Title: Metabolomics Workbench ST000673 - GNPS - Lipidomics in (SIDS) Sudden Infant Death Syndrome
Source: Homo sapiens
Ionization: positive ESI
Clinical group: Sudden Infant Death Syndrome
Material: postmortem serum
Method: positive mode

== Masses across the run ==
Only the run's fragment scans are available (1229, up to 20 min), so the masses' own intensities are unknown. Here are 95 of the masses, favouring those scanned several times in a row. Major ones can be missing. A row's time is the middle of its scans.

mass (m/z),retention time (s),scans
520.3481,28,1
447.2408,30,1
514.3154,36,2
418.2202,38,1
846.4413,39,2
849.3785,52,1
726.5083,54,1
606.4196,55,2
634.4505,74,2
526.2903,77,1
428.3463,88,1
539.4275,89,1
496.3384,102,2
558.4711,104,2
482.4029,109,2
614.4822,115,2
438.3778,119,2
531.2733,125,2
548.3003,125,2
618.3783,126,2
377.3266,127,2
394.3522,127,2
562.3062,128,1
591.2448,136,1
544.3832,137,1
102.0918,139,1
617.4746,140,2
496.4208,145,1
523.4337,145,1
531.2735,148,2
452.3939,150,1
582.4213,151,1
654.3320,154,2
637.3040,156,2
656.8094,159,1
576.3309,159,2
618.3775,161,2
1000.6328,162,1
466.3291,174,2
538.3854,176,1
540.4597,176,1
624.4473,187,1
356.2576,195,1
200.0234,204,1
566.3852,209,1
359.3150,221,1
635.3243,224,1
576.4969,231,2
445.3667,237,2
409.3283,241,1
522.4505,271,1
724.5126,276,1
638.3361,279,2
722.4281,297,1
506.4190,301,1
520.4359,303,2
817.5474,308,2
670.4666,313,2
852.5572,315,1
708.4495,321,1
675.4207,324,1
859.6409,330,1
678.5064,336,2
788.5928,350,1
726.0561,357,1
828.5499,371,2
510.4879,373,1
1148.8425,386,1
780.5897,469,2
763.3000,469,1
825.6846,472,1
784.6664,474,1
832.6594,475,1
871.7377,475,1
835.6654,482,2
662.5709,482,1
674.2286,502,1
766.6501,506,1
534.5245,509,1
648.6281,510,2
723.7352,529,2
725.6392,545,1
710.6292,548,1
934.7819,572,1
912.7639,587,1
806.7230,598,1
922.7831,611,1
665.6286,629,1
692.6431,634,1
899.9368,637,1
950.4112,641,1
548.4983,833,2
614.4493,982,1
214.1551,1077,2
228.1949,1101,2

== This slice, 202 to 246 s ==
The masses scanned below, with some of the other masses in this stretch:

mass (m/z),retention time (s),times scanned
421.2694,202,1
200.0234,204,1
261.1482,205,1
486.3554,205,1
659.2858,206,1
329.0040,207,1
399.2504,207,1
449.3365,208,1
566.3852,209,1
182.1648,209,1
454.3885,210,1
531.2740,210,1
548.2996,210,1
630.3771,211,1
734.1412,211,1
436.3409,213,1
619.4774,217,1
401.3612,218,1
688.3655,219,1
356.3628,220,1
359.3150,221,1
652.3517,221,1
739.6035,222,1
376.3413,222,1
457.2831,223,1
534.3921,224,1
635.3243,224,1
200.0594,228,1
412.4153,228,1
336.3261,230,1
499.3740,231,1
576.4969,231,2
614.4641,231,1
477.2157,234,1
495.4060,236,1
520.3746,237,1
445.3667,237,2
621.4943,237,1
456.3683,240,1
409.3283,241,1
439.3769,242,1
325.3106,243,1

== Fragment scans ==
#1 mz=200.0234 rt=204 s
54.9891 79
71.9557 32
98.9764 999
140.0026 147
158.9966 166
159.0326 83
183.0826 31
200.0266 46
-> Reads as calcium adduct ion (CaC6H10NO4+).

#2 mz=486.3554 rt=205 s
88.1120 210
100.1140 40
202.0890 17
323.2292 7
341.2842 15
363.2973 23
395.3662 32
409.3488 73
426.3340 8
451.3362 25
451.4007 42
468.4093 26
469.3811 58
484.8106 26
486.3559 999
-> Low-mass fragments fit 88.1120 C5H14N+. Candidate ion formulas, none certain: C30H48NO4+ 0.22. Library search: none.

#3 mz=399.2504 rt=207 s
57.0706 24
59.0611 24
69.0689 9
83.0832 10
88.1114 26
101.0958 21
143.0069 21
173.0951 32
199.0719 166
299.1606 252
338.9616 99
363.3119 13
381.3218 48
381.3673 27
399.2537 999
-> [M+H]+ of C18H39O7P: Tri(butoxyethyl)phosphate, CCCCOCCOP(=O)(OCCOCCCC)OCCOCCCC, or an isomer much like it.
Chance of each structure for C18H39O7P [M+H]+:
  Tri(butoxyethyl)phosphate, CCCCOCCOP(=O)(OCCOCCCC)OCCOCCCC, p=47%
  other, p=53%
Annotated peaks:
  399.2537 C18H40O7P+ precursor
  299.1606 C12H28O6P+
  199.0719 C6H16O5P+
  173.0951 C12H13O+
  101.0958 C6H13O+
  57.0706 C4H9+

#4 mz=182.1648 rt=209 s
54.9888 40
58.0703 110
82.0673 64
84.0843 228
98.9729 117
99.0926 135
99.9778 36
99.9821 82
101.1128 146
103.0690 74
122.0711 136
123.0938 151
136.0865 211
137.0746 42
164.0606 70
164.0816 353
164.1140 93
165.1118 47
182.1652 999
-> Tentative composition C10H20N3+. The call may need more than this one scan.

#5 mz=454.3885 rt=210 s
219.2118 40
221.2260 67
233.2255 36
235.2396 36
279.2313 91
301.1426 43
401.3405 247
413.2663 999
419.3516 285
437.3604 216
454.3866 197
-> Tentative composition C27H52NO4+. Much of the strong signal is not assigned to this ion.

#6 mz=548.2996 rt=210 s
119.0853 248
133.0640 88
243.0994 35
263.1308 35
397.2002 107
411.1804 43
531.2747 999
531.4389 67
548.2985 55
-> Ion C33H42NO6+, likely [M+NH4]+ of C33H38O6; structure open.
Annotated peaks:
  548.2985 C33H42NO6+ precursor
  531.2747 C33H39O6+ loss of NH3
  411.1804 C24H27O6+
  397.2002 C24H29O5+
  133.0640 C9H9O+
  119.0853 C9H11+

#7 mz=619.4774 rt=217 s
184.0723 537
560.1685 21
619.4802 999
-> [M+H]+ of SM 28:1;O2, C33H67N2O6P (rule-based lipid annotation).
Annotated peaks:
  619.4802 C33H68N2O6P+ precursor
  184.0723 C5H15NO4P+

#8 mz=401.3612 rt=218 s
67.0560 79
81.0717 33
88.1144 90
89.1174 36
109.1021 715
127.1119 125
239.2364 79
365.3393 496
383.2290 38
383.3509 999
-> Ion C24H49O4+, likely [M+H]+ of C24H48O4; structure open. Likely class: Fatty Acyls.
Annotated peaks:
  383.3509 C24H47O3+ loss of H2O
  365.3393 C24H45O2+ loss of 2 H2O
  239.2364 C16H31O+
  127.1119 C8H15O+
  109.1021 C8H13+

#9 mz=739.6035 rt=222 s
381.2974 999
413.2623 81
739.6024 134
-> Tentative composition C42H84NaO8+. A better scan would help confirm this.
Annotated peaks:
  739.6024 C42H84NaO8+ precursor
  381.2974 C21H42NaO4+

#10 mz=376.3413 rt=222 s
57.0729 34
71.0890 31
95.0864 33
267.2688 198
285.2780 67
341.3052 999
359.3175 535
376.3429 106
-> Ion C21H46NO4+, likely [M+NH4]+ of C21H42O4; structure open. Likely class: Glycerolipids.
Annotated peaks:
  376.3429 C21H46NO4+ precursor
  359.3175 C21H43O4+ loss of NH3
  341.3052 C21H41O3+ loss of H2O + NH3
  285.2780 C18H37O2+ loss of C3H9NO2
  267.2688 C18H35O+

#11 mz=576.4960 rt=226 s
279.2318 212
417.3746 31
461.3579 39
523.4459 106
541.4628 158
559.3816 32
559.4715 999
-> Ion C36H66NO4+, likely [M+NH4]+ of C36H62O4; structure open.
Annotated peaks:
  559.4715 C36H63O4+ loss of NH3
  541.4628 C36H61O3+ loss of H2O + NH3
  279.2318 C18H31O2+

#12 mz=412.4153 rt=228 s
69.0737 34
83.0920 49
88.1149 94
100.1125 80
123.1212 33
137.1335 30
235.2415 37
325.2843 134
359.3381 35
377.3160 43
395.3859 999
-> Tentative composition C26H54NO2+. A better scan would help confirm this.
Annotated peaks:
  395.3859 C26H51O2+ loss of NH3

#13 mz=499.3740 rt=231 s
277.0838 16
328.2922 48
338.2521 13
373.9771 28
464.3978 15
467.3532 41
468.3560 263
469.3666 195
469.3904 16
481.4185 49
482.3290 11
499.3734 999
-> Tentative composition C30H52NaO4+.
Annotated peaks:
  499.3734 C30H52NaO4+ precursor
  469.3666 C29H50NaO3+ loss of CH2O
  468.3560 C29H49NaO3+•
  467.3532 C29H48NaO3+ loss of CH4O

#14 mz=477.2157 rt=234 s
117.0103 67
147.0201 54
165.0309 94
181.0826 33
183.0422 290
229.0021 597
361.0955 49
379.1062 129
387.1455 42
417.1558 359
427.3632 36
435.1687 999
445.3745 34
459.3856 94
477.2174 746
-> Tentative composition C22H39O7P2+.
Annotated peaks:
  477.2174 C22H39O7P2+ precursor
  435.1687 C19H33O7P2+ loss of C3H6
  379.1062 C15H25O7P2+ loss of C7H14
  361.0955 C15H23O6P2+
  229.0021 C5H11O6P2+
  165.0309 C5H10O4P+
  147.0201 C5H8O3P+

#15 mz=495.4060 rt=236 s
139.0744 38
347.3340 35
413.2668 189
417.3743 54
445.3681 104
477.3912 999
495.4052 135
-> Candidate ion formulas, none certain: C30H55O5+ 0.33. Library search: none.

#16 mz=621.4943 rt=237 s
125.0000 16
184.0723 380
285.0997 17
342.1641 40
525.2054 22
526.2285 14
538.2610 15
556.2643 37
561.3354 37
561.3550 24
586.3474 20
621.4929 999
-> Level 3: SM 28:0;O2 | C33H69N2O6P | [M+H]+. Only the total of carbons and double bonds is known.
Annotated peaks:
  621.4929 C33H70N2O6P+ precursor
  184.0723 C5H15NO4P+
  125.0000 C2H6O4P+

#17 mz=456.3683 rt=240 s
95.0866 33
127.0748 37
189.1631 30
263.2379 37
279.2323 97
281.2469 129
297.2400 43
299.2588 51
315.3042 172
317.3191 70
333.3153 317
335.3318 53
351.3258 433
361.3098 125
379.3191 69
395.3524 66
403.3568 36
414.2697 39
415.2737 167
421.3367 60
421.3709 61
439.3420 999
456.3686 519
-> Ion C26H50NO5+, likely [M+NH4]+ of C26H46O5; structure open.
Chance of each structure for C26H46O5 [M+NH4]+:
  CCCCCCCCCCCCCCCCCC=C1CC(CO)(COC(C)=O)OC1=O, p=46%
  other, p=54%
Annotated peaks:
  456.3686 C26H50NO5+ precursor
  439.3420 C26H47O5+ loss of NH3
  395.3524 C25H47O3+ loss of CH3NO2
  379.3191 C24H43O3+ loss of C2H7NO2
  361.3098 C24H41O2+
  351.3258 C23H43O2+
  335.3318 C23H43O+
  333.3153 C23H41O+
  317.3191 C23H41+
  315.3042 C23H39+
  299.2588 C18H35O3+
  281.2469 C18H33O2+
  279.2323 C18H31O2+

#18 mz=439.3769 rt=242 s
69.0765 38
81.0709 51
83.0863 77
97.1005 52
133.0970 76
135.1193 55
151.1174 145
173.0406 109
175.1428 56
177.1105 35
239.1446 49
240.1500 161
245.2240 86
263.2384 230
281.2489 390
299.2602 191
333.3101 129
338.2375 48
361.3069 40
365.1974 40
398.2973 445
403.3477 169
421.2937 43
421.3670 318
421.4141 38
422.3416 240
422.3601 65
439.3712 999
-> Neutral losses: H2O to 421.3670. Low-mass fragments fit 133.0970 C5H13N2O2+, 97.1005 C7H13+, 83.0863 C6H11+, 81.0709 C6H9+. Formula: undetermined. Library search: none.

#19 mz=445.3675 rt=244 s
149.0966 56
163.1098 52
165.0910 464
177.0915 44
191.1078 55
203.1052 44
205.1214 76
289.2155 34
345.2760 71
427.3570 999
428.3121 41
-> The ion is C29H49O3+.
Annotated peaks:
  427.3570 C29H47O2+ loss of H2O
  205.1214 C13H17O2+
  191.1078 C12H15O2+
  177.0915 C11H13O2+
  165.0910 C10H13O2+
  149.0966 C10H13O+

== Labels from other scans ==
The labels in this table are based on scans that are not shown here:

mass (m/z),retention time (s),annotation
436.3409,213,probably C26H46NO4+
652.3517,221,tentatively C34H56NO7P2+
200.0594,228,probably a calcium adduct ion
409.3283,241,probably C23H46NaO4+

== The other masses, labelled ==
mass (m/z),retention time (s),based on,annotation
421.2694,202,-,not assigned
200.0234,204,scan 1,probably a calcium adduct ion
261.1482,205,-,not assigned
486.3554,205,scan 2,not assigned
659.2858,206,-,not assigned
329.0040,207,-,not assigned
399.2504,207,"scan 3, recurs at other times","Tri(butoxyethyl)phosphate or an isomer, C18H39O7P [M+H]+, usually a lab contaminant (perhaps background, or a peak's tail)"
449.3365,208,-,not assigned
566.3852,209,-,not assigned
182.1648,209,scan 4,tentatively C10H20N3+
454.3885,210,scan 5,tentatively C27H52NO4+ (the spectrum may be mixed)
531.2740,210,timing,probably [M+H]+ of the molecule that gives 548.2996 (C33H38O6)
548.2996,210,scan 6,probably C33H38O6 [M+NH4]+
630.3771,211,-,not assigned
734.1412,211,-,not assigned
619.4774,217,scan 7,"SM 28:1;O2, C33H67N2O6P [M+H]+"
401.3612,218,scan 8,probably C24H48O4 [M+H]+
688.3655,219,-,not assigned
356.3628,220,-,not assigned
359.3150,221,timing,probably [M+H]+ of the molecule that gives 376.3413 (C21H42O4)
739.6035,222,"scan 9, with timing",probably [2M+Na]+ of the molecule that gives 376.3413 (C21H42O4)
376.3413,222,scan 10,probably C21H42O4 [M+NH4]+
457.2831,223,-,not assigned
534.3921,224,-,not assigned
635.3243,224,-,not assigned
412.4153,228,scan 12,tentatively C26H54NO2+
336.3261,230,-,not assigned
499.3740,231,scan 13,tentatively C30H52NaO4+
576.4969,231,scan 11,probably C36H62O4 [M+NH4]+
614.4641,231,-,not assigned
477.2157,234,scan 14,tentatively C22H39O7P2+
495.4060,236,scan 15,not assigned
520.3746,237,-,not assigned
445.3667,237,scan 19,C29H49O3+
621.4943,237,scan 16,"SM 28:0;O2, C33H69N2O6P [M+H]+"
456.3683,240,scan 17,probably C26H46O5 [M+NH4]+
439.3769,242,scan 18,not assigned
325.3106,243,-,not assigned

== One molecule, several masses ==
- At 210 s, 2 masses probably come from one molecule, C33H38O6: 548.2996 [M+NH4]+ and 531.2740 [M+H]+.
- At 222 s, 3 masses probably come from one molecule, C21H42O4: 376.3413 [M+NH4]+, 359.3150 [M+H]+ and 739.6035 [2M+Na]+.